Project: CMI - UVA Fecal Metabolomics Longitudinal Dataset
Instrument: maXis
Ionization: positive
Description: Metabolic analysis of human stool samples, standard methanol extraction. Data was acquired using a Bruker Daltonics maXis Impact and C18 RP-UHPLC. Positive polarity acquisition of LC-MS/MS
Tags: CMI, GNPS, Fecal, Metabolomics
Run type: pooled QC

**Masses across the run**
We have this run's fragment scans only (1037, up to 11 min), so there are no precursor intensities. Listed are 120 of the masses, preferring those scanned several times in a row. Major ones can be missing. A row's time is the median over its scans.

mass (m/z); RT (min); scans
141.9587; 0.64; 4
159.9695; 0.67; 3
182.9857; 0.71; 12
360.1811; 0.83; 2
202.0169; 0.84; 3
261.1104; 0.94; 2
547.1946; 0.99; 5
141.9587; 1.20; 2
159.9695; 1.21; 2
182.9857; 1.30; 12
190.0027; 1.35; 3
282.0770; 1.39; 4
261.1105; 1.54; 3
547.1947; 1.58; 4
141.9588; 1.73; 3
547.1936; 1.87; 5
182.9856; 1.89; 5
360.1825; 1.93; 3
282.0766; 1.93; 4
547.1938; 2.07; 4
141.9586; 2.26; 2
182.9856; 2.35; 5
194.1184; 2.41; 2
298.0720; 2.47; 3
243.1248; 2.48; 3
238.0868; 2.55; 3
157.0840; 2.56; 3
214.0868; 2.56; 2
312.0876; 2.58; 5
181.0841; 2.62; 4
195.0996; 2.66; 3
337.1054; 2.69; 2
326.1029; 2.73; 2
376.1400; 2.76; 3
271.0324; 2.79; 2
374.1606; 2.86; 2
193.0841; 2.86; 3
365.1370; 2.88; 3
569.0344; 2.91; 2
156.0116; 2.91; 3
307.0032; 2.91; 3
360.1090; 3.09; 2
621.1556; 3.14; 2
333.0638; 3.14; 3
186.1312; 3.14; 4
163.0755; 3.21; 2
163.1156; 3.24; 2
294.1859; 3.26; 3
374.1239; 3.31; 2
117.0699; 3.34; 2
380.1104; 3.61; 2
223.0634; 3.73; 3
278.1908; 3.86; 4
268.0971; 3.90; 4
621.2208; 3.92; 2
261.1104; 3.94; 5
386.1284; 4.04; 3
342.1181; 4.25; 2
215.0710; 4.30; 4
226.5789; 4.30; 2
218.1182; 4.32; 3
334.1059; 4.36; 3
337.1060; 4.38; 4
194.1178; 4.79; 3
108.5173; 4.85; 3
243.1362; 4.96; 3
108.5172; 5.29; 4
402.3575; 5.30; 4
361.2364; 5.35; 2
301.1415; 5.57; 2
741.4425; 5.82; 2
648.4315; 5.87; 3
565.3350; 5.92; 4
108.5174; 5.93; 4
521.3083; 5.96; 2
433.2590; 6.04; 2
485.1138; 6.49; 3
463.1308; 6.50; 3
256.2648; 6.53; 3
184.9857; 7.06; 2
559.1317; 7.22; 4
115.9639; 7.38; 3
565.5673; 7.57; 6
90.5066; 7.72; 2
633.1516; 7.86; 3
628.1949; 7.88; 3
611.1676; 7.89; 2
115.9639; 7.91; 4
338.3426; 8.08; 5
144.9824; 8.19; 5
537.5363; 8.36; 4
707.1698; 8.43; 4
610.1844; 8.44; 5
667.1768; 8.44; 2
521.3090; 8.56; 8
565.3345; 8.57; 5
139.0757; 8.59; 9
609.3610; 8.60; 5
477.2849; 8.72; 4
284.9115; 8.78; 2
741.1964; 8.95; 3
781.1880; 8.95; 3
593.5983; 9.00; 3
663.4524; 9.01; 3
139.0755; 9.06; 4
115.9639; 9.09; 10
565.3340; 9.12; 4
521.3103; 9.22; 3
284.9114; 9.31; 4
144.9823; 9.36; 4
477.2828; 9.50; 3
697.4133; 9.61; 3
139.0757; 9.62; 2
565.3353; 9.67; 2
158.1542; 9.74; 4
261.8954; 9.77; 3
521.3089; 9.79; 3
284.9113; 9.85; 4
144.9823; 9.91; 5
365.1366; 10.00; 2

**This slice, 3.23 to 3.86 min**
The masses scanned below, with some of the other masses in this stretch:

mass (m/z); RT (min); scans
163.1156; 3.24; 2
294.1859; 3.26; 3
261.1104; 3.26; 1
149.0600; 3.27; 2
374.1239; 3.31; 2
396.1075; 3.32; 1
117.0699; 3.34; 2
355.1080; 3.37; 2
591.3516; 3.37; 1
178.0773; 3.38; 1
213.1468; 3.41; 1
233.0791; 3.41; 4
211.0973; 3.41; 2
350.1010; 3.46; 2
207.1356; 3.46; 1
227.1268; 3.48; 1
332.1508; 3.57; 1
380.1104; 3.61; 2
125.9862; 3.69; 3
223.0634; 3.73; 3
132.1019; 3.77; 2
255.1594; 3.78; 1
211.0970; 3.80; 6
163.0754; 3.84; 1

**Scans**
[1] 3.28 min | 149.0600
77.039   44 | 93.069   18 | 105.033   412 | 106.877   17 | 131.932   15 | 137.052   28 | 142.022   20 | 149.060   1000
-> The ion is C9H9O2+.
Peak formulas, by exact mass: 77.039 C6H5+ loss of C3H4O2 | 93.069 C7H9+ loss of C2O2 | 105.033 C7H5O+ loss of C2H4O | 149.060 C9H9O2+ (precursor)
Chance of each structure: Cinnamic acid, O=C(O)C=Cc1ccccc1 as [M+H]+: 6% | Vinyl benzoate, C=COC(=O)c1ccccc1 as [M+H]+: 6% | 2-Hydroxyethyl benzoate, O=C(OCCO)c1ccccc1 as [M+H-H2O]+: 5% | 2-phenyl-1,3-dioxolan-2-ol, OC1(c2ccccc2)OCCO1 as [M+H-H2O]+: 3% | something else: 80%

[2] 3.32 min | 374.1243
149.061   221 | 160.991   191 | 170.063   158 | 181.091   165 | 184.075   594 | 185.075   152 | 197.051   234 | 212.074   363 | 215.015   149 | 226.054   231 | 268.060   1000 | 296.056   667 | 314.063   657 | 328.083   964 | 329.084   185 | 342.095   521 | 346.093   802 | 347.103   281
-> Losses from the precursor: C2H4 to 346.093, C2H6O to 328.083.

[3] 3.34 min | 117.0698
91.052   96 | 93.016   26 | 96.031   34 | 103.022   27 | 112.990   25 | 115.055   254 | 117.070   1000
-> The ion is C9H9+. A better scan would help confirm this.

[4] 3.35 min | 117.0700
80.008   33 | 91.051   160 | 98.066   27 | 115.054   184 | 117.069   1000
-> The ion is C9H9+.

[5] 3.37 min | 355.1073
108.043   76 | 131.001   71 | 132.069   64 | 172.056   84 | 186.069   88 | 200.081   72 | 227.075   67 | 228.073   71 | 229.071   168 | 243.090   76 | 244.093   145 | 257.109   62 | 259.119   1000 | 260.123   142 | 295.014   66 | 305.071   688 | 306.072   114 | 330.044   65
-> Likely formula C14H18N4O5S ([M+H]+, ion C14H19N4O5S+).
Peak formulas, by exact mass: 186.069 C7H12N3OS+ | 200.081 C11H10N3O+ | 229.071 C11H9N4O2+ | 243.090 C9H15N4O2S+ | 244.093 C9H14N3O5+ | 259.119 C13H15N4O2+ loss of CH4O3S | 305.071 C13H13N4O3S+

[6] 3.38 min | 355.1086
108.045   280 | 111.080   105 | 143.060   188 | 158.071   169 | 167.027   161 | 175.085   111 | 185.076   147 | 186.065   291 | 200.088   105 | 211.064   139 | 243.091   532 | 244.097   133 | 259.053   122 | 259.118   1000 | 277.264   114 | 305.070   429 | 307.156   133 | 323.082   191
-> Likely formula C14H18N4O5S ([M+H]+, ion C14H19N4O5S+). A better scan would help confirm this.
Peak formulas, by exact mass: 108.045 C6H6NO+ | 111.080 C7H11O+ | 143.060 C9H7N2+ | 158.071 C9H8N3+ | 167.027 C7H7N2OS+ | 186.065 C10H8N3O+ | 243.091 C9H15N4O2S+ | 259.053 C13H11N2O2S+ | 259.118 C13H15N4O2+ loss of CH4O3S | 305.070 C13H13N4O3S+ | 323.082 C13H15N4O4S+ loss of CH4O

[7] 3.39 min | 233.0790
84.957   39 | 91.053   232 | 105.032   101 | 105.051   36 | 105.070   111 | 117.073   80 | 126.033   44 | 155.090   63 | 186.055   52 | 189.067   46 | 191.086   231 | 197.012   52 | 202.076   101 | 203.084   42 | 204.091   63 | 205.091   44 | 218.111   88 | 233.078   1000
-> By mass alone: 105.070 C8H9+.

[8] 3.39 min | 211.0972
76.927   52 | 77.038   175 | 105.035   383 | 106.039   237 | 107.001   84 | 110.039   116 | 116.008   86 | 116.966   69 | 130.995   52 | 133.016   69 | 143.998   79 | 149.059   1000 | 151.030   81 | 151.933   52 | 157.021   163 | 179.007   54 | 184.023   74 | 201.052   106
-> Likely formula C11H14O4 ([M+H]+, ion C11H15O4+).
Peak formulas, by exact mass: 77.038 C6H5+ | 149.059 C9H9O2+ loss of C2H6O2
Chance of each structure for C11H14O4 [M+H]+: 2-(2-Hydroxyethoxy)ethyl benzoate, O=C(OCCOCCO)c1ccccc1: 38% | something else: 62%

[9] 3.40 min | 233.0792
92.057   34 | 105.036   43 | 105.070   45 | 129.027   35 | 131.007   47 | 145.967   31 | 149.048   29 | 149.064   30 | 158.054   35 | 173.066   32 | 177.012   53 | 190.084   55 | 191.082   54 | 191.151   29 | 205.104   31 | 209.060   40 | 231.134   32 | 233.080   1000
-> Best ion formula, uncertain: C11H14NaO4+. A better scan would help confirm this.

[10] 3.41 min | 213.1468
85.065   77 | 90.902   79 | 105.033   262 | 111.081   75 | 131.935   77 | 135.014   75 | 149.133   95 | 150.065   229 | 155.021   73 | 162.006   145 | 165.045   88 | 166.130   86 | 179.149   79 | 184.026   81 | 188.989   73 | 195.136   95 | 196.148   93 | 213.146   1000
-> Losses from the precursor: H2O to 195.136.

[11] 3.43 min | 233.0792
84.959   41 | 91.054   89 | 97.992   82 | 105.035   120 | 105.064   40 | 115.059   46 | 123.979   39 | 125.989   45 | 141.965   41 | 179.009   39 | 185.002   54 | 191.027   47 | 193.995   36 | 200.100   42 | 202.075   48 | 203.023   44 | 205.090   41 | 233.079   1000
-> Best ion formula, uncertain: C11H14NaO4+. A better scan would help confirm this.

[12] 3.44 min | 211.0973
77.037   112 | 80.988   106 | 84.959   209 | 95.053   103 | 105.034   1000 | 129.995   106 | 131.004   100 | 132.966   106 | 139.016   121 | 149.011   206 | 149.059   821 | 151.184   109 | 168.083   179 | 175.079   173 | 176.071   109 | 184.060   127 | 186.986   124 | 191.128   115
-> Likely formula C11H14O4 ([M+H]+, ion C11H15O4+).

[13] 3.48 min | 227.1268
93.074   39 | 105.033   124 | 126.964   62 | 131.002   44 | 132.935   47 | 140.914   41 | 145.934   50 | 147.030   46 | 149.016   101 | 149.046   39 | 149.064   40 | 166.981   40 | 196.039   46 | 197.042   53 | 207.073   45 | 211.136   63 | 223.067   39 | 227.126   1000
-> Best ion formula, uncertain: C12H19O4+. A better scan would help confirm this.

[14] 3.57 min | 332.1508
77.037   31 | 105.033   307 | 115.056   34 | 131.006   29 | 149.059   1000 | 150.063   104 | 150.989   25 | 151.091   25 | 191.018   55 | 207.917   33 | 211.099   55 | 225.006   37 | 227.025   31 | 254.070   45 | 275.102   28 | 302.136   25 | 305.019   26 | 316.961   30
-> Likely Diethylene glycol dibenzoate, O=C(OCCOCCOC(=O)c1ccccc1)c1ccccc1 (C18H18O5, [M+NH4]+). A better scan would help confirm this.
Peak formulas, by exact mass: 105.033 C7H5O+ benzoyl | 149.059 C9H9O2+
Chance of each structure for C18H18O5 [M+NH4]+: Diethylene glycol dibenzoate, O=C(OCCOCCOC(=O)c1ccccc1)c1ccccc1: 78% | something else: 22%

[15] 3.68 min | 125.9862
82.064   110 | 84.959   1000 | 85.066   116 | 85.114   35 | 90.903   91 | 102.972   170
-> Likely inorganic or metal-containing ion.

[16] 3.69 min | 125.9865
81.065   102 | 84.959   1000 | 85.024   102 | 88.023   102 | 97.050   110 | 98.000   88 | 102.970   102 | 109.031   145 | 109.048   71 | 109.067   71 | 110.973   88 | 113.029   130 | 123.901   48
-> Likely inorganic or metal-containing ion. A better scan would help confirm this.

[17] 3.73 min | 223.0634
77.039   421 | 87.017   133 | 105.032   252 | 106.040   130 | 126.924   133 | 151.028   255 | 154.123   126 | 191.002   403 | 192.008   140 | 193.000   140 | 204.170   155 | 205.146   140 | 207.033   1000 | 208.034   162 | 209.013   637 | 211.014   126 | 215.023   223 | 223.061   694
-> By mass alone: 77.039 C6H5+.

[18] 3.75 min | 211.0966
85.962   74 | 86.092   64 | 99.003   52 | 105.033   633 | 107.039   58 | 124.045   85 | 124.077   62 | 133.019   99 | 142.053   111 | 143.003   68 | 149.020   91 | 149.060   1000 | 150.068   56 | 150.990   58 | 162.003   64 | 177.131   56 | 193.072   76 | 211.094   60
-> Likely formula C11H14O4 ([M+H]+, ion C11H15O4+).
Peak formulas, by exact mass: 105.033 C7H5O+ | 149.060 C9H9O2+ loss of C2H6O2 | 211.094 C11H15O4+ (precursor)
Chance of each structure for C11H14O4 [M+H]+: 2-(2-Hydroxyethoxy)ethyl benzoate, O=C(OCCOCCO)c1ccccc1: 46% | 2-(methoxymethoxy)ethyl benzoate, COCOCCOC(=O)c1ccccc1: 25% | something else: 29%

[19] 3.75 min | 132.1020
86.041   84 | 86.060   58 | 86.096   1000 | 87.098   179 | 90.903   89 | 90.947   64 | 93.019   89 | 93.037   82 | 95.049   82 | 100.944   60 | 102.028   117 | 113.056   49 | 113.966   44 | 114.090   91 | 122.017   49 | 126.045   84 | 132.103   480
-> Tentatively Leucine, CC(C)CC(N)C(=O)O or a related isomer (C6H13NO2, [M+H]+). Class: Carboxylic acids and derivatives. A better scan would help confirm this.
Peak formulas, by exact mass: 86.060 C4H8NO+ loss of C2H6O | 86.096 C5H12N+ loss of CH2O2 | 132.103 C6H14NO2+ (precursor)

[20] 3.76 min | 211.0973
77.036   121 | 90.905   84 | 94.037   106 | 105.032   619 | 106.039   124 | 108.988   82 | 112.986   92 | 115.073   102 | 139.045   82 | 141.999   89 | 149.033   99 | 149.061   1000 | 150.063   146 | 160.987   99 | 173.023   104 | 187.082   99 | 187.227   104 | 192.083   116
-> Likely formula C11H14O4 ([M+H]+, ion C11H15O4+). Much of the strong signal is not assigned to this ion.

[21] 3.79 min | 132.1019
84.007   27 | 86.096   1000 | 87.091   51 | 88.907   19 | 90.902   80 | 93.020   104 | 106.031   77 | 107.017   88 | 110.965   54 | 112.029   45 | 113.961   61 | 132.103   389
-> Likely formula C6H13NO2 ([M+H]+, ion C6H14NO2+). Class: Carboxylic acids and derivatives.
Peak formulas, by exact mass: 86.096 C5H12N+ loss of CH2O2 | 132.103 C6H14NO2+ (precursor)
Chance of each structure for C6H13NO2 [M+H]+: Isoleucine, CCC(C)C(N)C(=O)O: 13% | Leucine, CC(C)CC(N)C(=O)O: 5% | something else: 82%

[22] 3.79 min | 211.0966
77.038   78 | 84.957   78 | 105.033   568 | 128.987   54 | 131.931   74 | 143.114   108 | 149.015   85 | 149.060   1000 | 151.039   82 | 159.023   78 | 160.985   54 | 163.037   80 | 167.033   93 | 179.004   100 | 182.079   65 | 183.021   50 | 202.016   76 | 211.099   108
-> Likely formula C11H14O4 ([M+H]+, ion C11H15O4+).
Peak formulas, by exact mass: 77.038 C6H5+ | 105.033 C7H5O+ | 149.060 C9H9O2+ loss of C2H6O2 | 151.039 C8H7O3+ loss of C3H8O | 211.099 C11H15O4+ (precursor)
Chance of each structure for C11H14O4 [M+H]+: 2-(2-Hydroxyethoxy)ethyl benzoate, O=C(OCCOCCO)c1ccccc1: 46% | 2-(methoxymethoxy)ethyl benzoate, COCOCCOC(=O)c1ccccc1: 29% | something else: 25%

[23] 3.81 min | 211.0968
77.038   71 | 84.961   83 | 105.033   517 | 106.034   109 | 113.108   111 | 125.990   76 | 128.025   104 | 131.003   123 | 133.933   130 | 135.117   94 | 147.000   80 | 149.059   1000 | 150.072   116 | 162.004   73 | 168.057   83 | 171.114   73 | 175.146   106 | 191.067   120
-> Likely formula C11H14O4 ([M+H]+, ion C11H15O4+).
Peak formulas, by exact mass: 77.038 C6H5+ | 105.033 C7H5O+ | 149.059 C9H9O2+ loss of C2H6O2
Chance of each structure for C11H14O4 [M+H]+: 2-(2-Hydroxyethoxy)ethyl benzoate, O=C(OCCOCCO)c1ccccc1: 46% | 2-(methoxymethoxy)ethyl benzoate, COCOCCOC(=O)c1ccccc1: 21% | something else: 33%

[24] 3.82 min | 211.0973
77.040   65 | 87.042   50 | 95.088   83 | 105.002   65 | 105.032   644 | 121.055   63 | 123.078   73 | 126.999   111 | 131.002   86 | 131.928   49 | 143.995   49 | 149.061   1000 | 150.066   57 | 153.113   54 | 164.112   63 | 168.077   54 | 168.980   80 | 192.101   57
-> Likely formula C11H14O4 ([M+H]+, ion C11H15O4+).
Peak formulas, by exact mass: 149.061 C9H9O2+ loss of C2H6O2
Chance of each structure for C11H14O4 [M+H]+: 2-(2-Hydroxyethoxy)ethyl benzoate, O=C(OCCOCCO)c1ccccc1: 29% | 2-(methoxymethoxy)ethyl benzoate, COCOCCOC(=O)c1ccccc1: 5% | something else: 66%

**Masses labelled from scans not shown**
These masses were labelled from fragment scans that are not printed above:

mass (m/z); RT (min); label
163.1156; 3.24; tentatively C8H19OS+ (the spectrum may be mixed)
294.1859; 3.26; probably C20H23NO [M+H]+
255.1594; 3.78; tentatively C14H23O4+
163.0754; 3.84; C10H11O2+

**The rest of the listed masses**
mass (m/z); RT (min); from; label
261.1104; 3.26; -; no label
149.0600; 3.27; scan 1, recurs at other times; C9H9O2+ (perhaps background, or a peak's tail)
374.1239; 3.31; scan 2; no label
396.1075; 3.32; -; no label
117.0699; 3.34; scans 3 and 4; probably C9H9+
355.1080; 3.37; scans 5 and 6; probably C14H18N4O5S [M+H]+
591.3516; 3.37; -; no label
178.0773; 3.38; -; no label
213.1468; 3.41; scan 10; no label
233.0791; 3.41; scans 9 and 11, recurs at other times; tentatively C11H14NaO4+ (perhaps background, or a peak's tail)
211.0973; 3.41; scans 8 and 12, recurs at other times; probably C11H14O4 [M+H]+ (perhaps background, or a peak's tail)
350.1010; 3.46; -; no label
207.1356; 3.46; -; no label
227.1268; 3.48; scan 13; tentatively C12H19O4+
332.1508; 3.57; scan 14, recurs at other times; likely Diethylene glycol dibenzoate, C18H18O5 [M+NH4]+, usually a lab contaminant (perhaps background, or a peak's tail)
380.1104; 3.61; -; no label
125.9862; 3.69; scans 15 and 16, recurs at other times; probably an inorganic or metal-containing ion (perhaps background, or a peak's tail)
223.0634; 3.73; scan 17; no label
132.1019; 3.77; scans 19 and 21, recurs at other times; tentatively Leucine or an isomer, C6H13NO2 [M+H]+ (perhaps background, or a peak's tail)
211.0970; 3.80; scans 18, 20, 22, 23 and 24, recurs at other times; probably C11H14O4 [M+H]+ (perhaps background, or a peak's tail)